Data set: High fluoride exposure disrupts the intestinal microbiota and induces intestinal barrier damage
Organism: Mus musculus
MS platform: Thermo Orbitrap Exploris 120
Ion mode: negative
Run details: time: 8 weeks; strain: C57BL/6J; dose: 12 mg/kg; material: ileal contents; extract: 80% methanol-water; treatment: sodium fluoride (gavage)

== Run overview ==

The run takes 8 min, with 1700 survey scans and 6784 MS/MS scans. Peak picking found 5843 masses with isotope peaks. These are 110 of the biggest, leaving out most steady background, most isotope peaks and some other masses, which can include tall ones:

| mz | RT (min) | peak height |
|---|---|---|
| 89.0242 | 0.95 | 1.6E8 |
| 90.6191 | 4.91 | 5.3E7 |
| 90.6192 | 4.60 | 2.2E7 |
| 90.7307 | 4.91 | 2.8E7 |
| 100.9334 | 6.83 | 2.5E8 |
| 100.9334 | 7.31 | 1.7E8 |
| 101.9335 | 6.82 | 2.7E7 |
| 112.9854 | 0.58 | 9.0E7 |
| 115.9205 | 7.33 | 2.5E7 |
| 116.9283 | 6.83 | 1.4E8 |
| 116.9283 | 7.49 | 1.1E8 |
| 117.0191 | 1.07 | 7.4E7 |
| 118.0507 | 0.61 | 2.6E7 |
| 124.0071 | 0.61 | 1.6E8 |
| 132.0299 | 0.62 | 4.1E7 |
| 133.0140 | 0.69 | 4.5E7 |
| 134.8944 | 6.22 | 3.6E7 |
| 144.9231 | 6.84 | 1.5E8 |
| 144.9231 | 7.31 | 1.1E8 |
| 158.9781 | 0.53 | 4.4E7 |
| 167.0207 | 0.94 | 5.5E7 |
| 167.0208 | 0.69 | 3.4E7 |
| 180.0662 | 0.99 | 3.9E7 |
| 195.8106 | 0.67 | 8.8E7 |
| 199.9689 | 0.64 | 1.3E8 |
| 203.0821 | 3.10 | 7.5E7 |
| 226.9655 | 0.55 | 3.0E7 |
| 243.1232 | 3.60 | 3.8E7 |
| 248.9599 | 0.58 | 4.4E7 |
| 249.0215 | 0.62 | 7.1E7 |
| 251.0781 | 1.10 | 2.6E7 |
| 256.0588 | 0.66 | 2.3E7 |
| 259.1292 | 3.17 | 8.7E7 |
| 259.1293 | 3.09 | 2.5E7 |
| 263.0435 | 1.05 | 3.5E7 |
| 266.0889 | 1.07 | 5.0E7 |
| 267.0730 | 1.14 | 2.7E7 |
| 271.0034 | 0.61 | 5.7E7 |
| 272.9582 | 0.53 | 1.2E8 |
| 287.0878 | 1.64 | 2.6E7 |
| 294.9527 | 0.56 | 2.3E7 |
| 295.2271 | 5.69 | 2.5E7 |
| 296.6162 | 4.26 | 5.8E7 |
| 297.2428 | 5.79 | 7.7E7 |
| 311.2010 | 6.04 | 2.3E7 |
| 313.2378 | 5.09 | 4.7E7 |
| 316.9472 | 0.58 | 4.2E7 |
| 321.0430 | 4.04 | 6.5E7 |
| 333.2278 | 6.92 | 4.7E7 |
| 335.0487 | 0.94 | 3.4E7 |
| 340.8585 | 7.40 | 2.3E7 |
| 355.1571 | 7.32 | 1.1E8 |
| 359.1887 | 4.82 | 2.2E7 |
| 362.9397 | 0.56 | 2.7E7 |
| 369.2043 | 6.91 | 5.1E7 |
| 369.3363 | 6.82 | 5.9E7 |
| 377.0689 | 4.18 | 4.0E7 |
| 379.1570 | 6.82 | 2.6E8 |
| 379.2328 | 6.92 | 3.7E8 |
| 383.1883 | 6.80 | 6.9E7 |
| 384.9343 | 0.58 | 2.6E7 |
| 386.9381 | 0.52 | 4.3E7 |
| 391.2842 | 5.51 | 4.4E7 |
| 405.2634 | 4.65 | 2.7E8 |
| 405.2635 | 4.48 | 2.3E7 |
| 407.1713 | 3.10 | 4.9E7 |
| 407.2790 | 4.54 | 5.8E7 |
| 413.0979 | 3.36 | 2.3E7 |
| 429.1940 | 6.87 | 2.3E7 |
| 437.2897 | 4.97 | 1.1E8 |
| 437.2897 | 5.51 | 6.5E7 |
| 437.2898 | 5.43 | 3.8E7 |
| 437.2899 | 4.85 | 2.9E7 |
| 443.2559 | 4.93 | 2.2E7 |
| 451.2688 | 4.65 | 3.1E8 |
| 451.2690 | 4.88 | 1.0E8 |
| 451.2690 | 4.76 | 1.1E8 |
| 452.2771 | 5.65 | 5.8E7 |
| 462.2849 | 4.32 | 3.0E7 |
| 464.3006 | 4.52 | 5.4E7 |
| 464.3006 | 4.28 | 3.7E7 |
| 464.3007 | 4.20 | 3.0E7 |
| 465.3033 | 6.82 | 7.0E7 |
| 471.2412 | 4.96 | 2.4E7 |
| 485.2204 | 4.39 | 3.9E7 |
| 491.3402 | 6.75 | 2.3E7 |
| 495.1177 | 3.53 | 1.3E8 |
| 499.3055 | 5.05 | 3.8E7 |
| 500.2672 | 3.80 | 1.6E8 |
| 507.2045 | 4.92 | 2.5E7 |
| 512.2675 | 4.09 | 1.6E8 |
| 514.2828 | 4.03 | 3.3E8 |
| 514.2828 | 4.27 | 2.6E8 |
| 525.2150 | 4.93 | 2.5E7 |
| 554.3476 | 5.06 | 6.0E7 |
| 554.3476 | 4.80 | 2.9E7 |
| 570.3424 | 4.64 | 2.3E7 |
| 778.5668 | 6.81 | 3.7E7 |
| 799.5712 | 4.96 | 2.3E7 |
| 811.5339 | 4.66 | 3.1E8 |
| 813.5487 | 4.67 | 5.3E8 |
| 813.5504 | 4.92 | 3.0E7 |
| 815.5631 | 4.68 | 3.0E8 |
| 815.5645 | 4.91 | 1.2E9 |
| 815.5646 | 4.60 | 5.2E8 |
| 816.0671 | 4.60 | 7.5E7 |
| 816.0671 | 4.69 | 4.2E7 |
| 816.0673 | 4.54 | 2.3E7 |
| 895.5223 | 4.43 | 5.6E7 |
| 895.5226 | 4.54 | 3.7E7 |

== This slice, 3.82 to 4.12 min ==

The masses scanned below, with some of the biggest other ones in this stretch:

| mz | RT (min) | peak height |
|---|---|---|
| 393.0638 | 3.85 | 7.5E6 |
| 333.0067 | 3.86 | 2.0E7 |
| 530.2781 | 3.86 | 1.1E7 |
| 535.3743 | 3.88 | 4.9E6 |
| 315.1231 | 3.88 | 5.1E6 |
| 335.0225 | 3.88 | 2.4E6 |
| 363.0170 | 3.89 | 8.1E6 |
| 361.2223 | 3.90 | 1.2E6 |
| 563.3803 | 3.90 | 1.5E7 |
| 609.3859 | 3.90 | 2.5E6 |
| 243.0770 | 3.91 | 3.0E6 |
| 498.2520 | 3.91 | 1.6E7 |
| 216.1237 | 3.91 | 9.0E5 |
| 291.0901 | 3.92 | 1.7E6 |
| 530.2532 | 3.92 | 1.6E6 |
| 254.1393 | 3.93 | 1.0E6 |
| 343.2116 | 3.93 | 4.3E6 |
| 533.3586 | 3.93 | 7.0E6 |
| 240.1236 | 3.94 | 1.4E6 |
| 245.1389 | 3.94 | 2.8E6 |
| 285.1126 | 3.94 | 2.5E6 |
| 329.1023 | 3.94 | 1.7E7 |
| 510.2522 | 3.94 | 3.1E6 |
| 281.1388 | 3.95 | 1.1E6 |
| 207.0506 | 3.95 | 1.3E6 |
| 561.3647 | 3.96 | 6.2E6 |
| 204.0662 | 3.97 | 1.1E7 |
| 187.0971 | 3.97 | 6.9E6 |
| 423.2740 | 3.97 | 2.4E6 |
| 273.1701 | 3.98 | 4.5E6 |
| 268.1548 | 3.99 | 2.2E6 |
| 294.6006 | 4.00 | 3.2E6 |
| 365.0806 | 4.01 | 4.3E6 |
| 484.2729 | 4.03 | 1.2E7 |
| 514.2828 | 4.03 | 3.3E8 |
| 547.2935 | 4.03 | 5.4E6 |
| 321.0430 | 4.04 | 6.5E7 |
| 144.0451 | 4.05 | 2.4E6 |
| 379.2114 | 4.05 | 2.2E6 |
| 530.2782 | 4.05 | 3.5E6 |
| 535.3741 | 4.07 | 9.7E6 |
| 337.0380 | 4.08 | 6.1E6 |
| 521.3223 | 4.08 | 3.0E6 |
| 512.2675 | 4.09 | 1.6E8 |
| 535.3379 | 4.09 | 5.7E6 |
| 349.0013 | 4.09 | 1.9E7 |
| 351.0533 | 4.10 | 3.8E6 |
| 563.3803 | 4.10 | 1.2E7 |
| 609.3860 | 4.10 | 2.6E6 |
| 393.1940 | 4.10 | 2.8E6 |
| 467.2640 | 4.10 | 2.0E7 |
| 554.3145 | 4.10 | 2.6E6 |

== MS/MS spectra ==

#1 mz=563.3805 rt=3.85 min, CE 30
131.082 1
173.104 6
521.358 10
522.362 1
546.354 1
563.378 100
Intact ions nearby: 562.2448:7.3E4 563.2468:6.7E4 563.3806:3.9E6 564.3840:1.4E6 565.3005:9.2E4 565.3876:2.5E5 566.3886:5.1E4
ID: [M-H]- of C30H52N4O6; probably Arg-CA, CC(CCC(=O)NC(CCCNC(=N)N)C(=O)O)C1CCC2C3C(O)CC4CC(O)CCC4(C)C3CC(O)C12C or a near isomer.
Fragment ions: m/z 563.378 C30H51N4O6- precursor; m/z 546.354 C30H48N3O6- loss of NH3; m/z 521.358 C29H49N2O6- loss of CH2N2; m/z 173.104 C6H13N4O2-; m/z 131.082 C5H11N2O2-

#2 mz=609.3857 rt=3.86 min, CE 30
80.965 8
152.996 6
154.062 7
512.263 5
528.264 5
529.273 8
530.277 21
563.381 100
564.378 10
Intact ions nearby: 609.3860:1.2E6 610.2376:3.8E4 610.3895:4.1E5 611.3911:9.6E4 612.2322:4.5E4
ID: Elutes with scan 1, and together they fit one molecule, C30H52N4O6, as [M-H]- there and [M+HCOO]- here. That would make the ion C31H53N4O8-.
Fragment ions: m/z 563.381 C30H51N4O6- loss of CH2O2; m/z 154.062 C6H8N3O2-

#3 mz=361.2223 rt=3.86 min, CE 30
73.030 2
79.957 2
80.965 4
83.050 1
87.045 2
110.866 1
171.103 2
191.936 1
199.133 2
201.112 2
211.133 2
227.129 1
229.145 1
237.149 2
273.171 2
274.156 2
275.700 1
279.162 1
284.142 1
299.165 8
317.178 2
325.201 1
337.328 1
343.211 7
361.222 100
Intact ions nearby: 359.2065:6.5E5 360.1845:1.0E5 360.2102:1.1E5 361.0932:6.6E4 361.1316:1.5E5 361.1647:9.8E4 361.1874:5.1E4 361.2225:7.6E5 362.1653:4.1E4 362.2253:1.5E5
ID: Tentative composition C18H33O7-.

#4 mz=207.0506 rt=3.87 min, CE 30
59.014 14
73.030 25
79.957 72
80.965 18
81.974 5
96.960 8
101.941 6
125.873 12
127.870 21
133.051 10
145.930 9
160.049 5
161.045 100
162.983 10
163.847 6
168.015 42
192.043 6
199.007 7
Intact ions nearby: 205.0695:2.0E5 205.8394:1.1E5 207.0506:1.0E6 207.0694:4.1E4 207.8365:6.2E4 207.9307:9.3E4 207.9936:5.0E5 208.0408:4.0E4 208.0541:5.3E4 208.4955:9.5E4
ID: The ion is C7H11O7-. Some main peaks are unassigned, so the spectrum may be mixed.

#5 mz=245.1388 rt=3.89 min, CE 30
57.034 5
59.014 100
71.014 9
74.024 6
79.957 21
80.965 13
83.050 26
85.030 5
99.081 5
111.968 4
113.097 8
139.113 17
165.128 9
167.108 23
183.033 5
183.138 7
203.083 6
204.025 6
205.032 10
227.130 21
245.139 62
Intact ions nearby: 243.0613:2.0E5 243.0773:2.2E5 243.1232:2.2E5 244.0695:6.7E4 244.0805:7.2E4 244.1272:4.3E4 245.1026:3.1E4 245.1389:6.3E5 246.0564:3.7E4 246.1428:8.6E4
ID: The ion is C12H21O5-.
Fragment ions: m/z 245.139 C12H21O5- precursor; m/z 183.138 C11H19O2- loss of CH2O3; m/z 167.108 C10H15O2- loss of C2H6O3; m/z 165.128 C11H17O- loss of CH4O4; m/z 139.113 C9H15O- loss of C3H6O4; m/z 113.097 C7H13O- loss of C5H8O4; m/z 99.081 C6H11O- loss of C6H10O4; m/z 85.030 C4H5O2- loss of C8H16O3; m/z 83.050 C5H7O- loss of C7H14O4; m/z 71.014 C3H3O2- loss of C9H18O3; m/z 59.014 C2H3O2- loss of C10H18O3; m/z 57.034 C3H5O- loss of C9H16O4

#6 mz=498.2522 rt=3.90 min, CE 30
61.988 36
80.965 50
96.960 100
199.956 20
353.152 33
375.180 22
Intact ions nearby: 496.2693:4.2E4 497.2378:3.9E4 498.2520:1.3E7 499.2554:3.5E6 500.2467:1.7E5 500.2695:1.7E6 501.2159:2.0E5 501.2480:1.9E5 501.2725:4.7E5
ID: Ranked ion formulas (unconfirmed): C25H40NO7S-, score 0.54. Assuming C25H40NO7S-: peaks explained: 375.180 C21H27O6-, 96.960 HO4S-, 80.965 HO3S-.

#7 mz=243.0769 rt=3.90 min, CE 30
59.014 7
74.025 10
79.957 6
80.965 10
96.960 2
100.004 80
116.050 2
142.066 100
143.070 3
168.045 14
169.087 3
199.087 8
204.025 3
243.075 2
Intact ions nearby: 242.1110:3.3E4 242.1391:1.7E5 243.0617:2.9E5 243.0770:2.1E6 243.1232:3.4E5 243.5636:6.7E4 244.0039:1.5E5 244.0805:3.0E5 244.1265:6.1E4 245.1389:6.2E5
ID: The ion is C13H11N2O3-.
Fragment ions: m/z 243.075 C13H11N2O3- precursor; m/z 199.087 C12H11N2O- loss of CO2; m/z 168.045 C11H6NO- loss of C2H5NO2; m/z 142.066 C10H8N- loss of C3H3NO3; m/z 100.004 C3H2NO3- loss of C10H9N; m/z 74.025 C2H4NO2- loss of C11H7NO; m/z 59.014 C2H3O2- loss of C11H8N2O

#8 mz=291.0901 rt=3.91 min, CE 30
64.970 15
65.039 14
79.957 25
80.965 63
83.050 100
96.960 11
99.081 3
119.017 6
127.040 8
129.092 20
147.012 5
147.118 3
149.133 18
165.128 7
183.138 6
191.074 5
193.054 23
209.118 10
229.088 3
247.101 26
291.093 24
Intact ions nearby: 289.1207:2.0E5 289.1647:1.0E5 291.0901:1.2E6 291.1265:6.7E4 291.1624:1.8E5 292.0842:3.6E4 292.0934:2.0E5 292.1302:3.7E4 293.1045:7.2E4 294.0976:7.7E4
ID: C12H19O6S-; most likely C12H20O6S as [M-H]-. No structure assigned.
Fragment ions: m/z 291.093 C12H19O6S- precursor; m/z 247.101 C11H19O4S- loss of CO2; m/z 209.118 C12H17O3- loss of H2O3S; m/z 193.054 C7H13O4S- loss of C5H6O2; m/z 191.074 C8H15O3S- loss of C4H4O3; m/z 183.138 C11H19O2- loss of CO4S; m/z 165.128 C11H17O- loss of CH2O5S; m/z 149.133 C11H17- loss of CH2O6S; m/z 147.012 C5H7O3S- loss of C7H12O3; m/z 129.092 C7H13O2- loss of C5H6O4S; m/z 127.040 C6H7O3- loss of C6H12O3S; m/z 119.017 C4H7O2S- loss of C8H12O4; m/z 96.960 HO4S- loss of C12H18O2; m/z 83.050 C5H7O-; m/z 80.965 HO3S-; m/z 65.039 C5H5-; m/z 64.970 HO2S-

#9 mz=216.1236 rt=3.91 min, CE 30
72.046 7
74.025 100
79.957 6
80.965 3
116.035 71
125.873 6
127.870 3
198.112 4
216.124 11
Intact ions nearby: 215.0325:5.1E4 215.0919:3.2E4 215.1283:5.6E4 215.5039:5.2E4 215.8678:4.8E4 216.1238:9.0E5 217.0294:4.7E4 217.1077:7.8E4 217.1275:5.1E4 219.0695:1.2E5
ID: C10H18NO4-; most likely C10H19NO4 as [M-H]-. No structure assigned.
Fragment ions: m/z 216.124 C10H18NO4- precursor; m/z 116.035 C4H6NO3- loss of C6H12O; m/z 74.025 C2H4NO2- loss of C8H14O2; m/z 72.046 C3H6NO- loss of C7H12O3
Structure candidates for C10H19NO4 [M-H]-, most likely first: 2-(3-hydroxyoctanoylamino)acetic acid, CCCCCC(O)CC(=O)NCC(=O)O (in silico) 0.15; something else 0.85

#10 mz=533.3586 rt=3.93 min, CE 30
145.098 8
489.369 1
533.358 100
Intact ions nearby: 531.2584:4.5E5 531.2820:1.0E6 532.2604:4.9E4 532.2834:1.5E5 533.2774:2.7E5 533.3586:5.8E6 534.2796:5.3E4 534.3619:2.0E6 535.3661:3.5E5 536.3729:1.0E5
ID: C30H49N2O6-; most likely C30H50N2O6 as [M-H]-. No structure assigned.
Fragment ions: m/z 533.358 C30H49N2O6- precursor; m/z 489.369 C29H49N2O4- loss of CO2; m/z 145.098 C6H13N2O2-
Structure candidates for C30H50N2O6 [M-H]-, most likely first: CC(CCC(=O)NC(CCCCN)C(=O)O)C1CCC2C3C(O)CC4CC(O)CCC4(C)C3CC(=O)C12C (in silico) 0.09; CC(CCC(=O)NC(CCCCN)C(=O)O)C1CCC2C3C(=O)C(O)C4CC(O)CCC4(C)C3CCC12C (in silico) 0.06; something else 0.85

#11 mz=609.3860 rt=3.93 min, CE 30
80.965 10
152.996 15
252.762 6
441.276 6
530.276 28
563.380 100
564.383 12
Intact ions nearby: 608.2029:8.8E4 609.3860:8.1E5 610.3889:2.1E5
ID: Comes out with scan 1, and together they fit one molecule, C30H52N4O6, as [M-H]- there and [M+HCOO]- here. That would make the ion C31H53N4O8-.
Fragment ions: m/z 563.380 C30H51N4O6- loss of CH2O2

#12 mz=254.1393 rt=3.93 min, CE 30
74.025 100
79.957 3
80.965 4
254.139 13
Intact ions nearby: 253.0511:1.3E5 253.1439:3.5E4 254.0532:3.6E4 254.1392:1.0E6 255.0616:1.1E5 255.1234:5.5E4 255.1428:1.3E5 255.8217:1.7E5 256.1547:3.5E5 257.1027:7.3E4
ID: Tentative composition C13H20NO4-.
Fragment ions: m/z 254.139 C13H20NO4- precursor; m/z 74.025 C2H4NO2- loss of C11H16O2

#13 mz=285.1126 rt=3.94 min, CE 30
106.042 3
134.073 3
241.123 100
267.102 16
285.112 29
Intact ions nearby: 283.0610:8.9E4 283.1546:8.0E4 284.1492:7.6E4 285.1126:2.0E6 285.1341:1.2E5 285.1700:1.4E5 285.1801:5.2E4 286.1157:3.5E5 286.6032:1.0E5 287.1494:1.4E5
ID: The ion is C17H17O4-.
Fragment ions: m/z 285.112 C17H17O4- precursor; m/z 267.102 C17H15O3- loss of H2O; m/z 241.123 C16H17O2- loss of CO2

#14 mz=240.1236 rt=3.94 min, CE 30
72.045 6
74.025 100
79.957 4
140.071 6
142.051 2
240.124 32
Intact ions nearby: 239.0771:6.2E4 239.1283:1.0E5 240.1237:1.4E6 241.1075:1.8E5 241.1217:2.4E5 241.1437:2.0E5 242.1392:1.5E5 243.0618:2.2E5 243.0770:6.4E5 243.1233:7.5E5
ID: C12H18NO4-; most likely C12H19NO4 as [M-H]-. No structure assigned. Likely class: Carboxylic acids and derivatives.
Fragment ions: m/z 240.124 C12H18NO4- precursor; m/z 140.071 C7H10NO2- loss of C5H8O2; m/z 74.025 C2H4NO2- loss of C10H14O2; m/z 72.045 C3H6NO- loss of C9H12O3

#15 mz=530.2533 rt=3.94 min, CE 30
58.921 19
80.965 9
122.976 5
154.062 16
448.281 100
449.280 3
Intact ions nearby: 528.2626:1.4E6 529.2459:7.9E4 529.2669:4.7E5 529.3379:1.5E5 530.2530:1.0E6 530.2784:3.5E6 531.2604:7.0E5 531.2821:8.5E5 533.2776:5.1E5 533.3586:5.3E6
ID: No annotation. The spectrum may be mixed.

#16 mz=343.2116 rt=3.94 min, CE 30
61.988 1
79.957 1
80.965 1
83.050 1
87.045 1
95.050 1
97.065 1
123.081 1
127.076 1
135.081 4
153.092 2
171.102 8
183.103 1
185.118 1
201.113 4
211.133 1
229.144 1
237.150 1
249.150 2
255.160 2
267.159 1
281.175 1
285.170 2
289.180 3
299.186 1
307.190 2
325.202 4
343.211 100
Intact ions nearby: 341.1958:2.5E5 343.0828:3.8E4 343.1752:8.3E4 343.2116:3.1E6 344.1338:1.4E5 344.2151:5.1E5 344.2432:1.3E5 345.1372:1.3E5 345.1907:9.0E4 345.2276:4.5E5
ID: The ion is C18H31O6-.
Fragment ions: m/z 343.211 C18H31O6- precursor; m/z 325.202 C18H29O5- loss of H2O; m/z 307.190 C18H27O4- loss of 2 H2O; m/z 299.186 C16H27O5- loss of C2H4O; m/z 289.180 C18H25O3- loss of 3 H2O; m/z 285.170 C15H25O5- loss of C3H6O; m/z 281.175 C16H25O4- loss of C2H6O2; m/z 267.159 C15H23O4- loss of C3H8O2; m/z 255.160 C14H23O4- loss of C4H8O2; m/z 249.150 C15H21O3-; m/z 237.150 C14H21O3- loss of C4H10O3; m/z 229.144 C12H21O4- loss of C6H10O2; m/z 211.133 C12H19O3- loss of C6H12O3; m/z 201.113 C10H17O4- loss of C8H14O2; m/z 185.118 C10H17O3- loss of C8H14O3; m/z 183.103 C10H15O3- loss of C8H16O3; m/z 171.102 C9H15O3- loss of C9H16O3; m/z 153.092 C9H13O2- loss of C9H18O4; m/z 135.081 C9H11O-; m/z 127.076 C7H11O2-; m/z 123.081 C8H11O-; m/z 97.065 C6H9O-; m/z 95.050 C6H7O-; m/z 87.045 C4H7O2-; m/z 83.050 C5H7O-

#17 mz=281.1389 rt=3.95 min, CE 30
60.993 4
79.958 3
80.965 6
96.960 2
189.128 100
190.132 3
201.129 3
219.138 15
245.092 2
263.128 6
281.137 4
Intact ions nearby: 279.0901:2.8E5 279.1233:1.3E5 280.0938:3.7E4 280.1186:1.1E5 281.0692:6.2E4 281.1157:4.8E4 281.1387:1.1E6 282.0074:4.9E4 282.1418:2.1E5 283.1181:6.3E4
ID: C15H21O5-; most likely C15H22O5 as [M-H]-. No structure assigned.
Fragment ions: m/z 281.137 C15H21O5- precursor; m/z 263.128 C15H19O4- loss of H2O; m/z 219.138 C14H19O2- loss of CH2O3; m/z 189.128 C13H17O- loss of C2H4O4

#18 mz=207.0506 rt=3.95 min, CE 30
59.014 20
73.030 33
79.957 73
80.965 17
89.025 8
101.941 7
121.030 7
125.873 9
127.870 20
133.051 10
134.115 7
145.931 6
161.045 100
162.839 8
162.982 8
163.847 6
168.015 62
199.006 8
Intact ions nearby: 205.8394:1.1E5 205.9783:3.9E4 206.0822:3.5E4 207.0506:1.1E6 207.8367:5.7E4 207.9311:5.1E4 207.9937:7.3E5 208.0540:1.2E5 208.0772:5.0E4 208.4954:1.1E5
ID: The ion is C7H11O7-. Some main peaks are unassigned, so the spectrum may be mixed.

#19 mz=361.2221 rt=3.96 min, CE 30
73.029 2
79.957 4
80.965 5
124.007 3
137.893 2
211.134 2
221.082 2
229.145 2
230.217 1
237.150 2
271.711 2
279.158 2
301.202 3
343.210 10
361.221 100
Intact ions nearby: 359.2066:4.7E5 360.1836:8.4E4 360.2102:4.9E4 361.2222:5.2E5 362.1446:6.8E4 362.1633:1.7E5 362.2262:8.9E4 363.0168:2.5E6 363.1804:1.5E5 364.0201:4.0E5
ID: Tentative composition C18H33O7-. This scan alone may not settle the call.

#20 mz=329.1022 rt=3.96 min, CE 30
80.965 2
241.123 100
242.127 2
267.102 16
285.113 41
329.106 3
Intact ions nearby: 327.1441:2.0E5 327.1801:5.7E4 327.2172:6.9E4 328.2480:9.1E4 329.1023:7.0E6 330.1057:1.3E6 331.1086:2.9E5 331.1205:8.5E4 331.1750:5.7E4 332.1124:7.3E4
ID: C18H17O6-; most likely C18H18O6 as [M-H]-. No structure assigned.
Fragment ions: m/z 329.106 C18H17O6- precursor; m/z 285.113 C17H17O4- loss of CO2; m/z 267.102 C17H15O3- loss of CH2O3; m/z 241.123 C16H17O2- loss of C2O4
Structure candidates for C18H18O6 [M-H]-, most likely first: O=C(O)c1c(O)cccc1CCCCc1cccc(O)c1C(=O)O (in silico) 0.11; O=C(O)c1ccc(O)cc1CCCCc1cc(O)ccc1C(=O)O 0.07; O=C(O)C(Cc1cccc(O)c1)C(Cc1cccc(O)c1)C(=O)O (in silico) 0.03; something else 0.79

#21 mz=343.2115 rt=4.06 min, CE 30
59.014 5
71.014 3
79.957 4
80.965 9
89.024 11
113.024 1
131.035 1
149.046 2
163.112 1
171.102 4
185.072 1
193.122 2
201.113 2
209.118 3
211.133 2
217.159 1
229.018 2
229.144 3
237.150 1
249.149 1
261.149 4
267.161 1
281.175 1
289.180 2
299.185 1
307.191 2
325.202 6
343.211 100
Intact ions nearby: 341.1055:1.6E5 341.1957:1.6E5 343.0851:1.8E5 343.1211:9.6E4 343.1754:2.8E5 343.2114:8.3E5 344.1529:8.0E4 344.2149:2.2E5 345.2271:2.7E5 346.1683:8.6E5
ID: C18H31O6-; most likely C18H32O6 as [M-H]-. No structure assigned.
Fragment ions: m/z 343.211 C18H31O6- precursor; m/z 325.202 C18H29O5- loss of H2O; m/z 307.191 C18H27O4- loss of 2 H2O; m/z 299.185 C16H27O5- loss of C2H4O; m/z 289.180 C18H25O3- loss of 3 H2O; m/z 281.175 C16H25O4- loss of C2H6O2; m/z 261.149 C16H21O3-; m/z 249.149 C15H21O3-; m/z 237.150 C14H21O3- loss of C4H10O3; m/z 229.144 C12H21O4- loss of C6H10O2; m/z 217.159 C15H21O-; m/z 211.133 C12H19O3- loss of C6H12O3; m/z 209.118 C12H17O3- loss of C6H14O3; m/z 201.113 C10H17O4- loss of C8H14O2; m/z 193.122 C12H17O2- loss of C6H14O4; m/z 171.102 C9H15O3- loss of C9H16O3; m/z 163.112 C11H15O- loss of C7H16O5; m/z 149.046 C5H9O5- loss of C13H22O; m/z 131.035 C5H7O4-; m/z 113.024 C5H5O3-; m/z 89.024 C3H5O3-; m/z 71.014 C3H3O2-; m/z 59.014 C2H3O2-

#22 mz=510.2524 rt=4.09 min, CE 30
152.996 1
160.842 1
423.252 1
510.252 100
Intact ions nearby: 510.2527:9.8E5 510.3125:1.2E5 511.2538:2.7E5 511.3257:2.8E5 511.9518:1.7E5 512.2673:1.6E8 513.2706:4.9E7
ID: Tentative composition C26H40NO7S-. This ion alone may not settle the call.

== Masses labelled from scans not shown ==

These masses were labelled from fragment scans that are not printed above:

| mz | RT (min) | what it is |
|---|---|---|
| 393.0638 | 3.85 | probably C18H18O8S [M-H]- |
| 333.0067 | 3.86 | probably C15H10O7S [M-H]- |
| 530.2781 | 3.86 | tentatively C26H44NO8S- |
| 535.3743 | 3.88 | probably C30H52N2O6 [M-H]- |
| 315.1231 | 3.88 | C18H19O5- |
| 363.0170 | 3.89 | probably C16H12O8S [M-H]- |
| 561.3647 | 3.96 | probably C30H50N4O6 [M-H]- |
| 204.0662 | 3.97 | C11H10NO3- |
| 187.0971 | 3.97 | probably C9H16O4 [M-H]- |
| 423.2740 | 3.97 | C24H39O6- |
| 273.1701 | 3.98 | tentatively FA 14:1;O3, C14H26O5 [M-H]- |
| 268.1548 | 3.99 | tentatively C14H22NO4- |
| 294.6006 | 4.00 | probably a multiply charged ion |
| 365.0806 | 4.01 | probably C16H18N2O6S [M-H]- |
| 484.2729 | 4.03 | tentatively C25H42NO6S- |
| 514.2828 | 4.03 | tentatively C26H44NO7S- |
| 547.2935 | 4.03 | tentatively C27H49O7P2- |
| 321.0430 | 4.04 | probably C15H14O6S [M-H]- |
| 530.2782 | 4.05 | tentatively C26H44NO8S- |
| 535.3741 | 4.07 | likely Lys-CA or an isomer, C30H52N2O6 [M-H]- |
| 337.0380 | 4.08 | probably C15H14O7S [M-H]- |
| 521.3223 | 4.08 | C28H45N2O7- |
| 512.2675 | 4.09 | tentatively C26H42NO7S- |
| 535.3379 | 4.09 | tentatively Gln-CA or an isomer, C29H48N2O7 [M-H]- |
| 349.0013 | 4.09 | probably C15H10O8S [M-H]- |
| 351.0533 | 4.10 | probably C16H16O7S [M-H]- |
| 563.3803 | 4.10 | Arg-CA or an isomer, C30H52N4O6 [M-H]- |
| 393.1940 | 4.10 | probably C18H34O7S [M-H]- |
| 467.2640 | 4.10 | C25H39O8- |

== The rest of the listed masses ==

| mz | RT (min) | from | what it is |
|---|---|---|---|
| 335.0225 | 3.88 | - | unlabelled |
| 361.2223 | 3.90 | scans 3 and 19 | tentatively C18H33O7- |
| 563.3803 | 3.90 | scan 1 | likely Arg-CA or an isomer, C30H52N4O6 [M-H]- |
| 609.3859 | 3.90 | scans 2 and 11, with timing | probably [M+HCOO]- of the molecule that gives 563.3803 (likely Arg-CA or an isomer) |
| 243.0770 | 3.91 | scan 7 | C13H11N2O3- |
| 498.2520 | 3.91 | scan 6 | unlabelled |
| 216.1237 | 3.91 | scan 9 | probably C10H19NO4 [M-H]- |
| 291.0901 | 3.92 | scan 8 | probably C12H20O6S [M-H]- |
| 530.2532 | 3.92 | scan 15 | unlabelled |
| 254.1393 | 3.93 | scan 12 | tentatively C13H20NO4- |
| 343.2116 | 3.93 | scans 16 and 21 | probably C18H32O6 [M-H]- |
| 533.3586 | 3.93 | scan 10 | probably C30H50N2O6 [M-H]- |
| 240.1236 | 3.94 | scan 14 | probably C12H19NO4 [M-H]- |
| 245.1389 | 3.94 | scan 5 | C12H21O5- |
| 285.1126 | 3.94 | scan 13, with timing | C17H17O4-, probably an in-source fragment of the molecule that gives 329.1023 (C18H18O6) |
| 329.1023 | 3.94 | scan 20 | probably C18H18O6 [M-H]- |
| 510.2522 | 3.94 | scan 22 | tentatively C26H40NO7S- |
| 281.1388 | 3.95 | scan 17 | probably C15H22O5 [M-H]- |
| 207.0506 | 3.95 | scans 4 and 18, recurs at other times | probably C7H11O7- (the spectrum may be mixed) (perhaps background, or a peak's tail) |
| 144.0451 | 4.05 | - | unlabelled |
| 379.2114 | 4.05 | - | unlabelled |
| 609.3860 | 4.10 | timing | probably [M+HCOO]- of the molecule that gives 563.3803 (Arg-CA or an isomer) |
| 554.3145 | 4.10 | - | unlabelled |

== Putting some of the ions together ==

- At 3.90 min, 2 masses probably come from one molecule, likely Arg-CA or an isomer (C30H52N4O6): 563.3803 [M-H]- and 609.3859 [M+HCOO]-.
- At 3.94 min, 2 masses probably come from one molecule, C18H18O6: 329.1023 [M-H]- and 285.1126 fragment.
- At 4.10 min, 2 masses probably come from one molecule, Arg-CA or an isomer (C30H52N4O6): 563.3803 [M-H]- and 609.3860 [M+HCOO]-.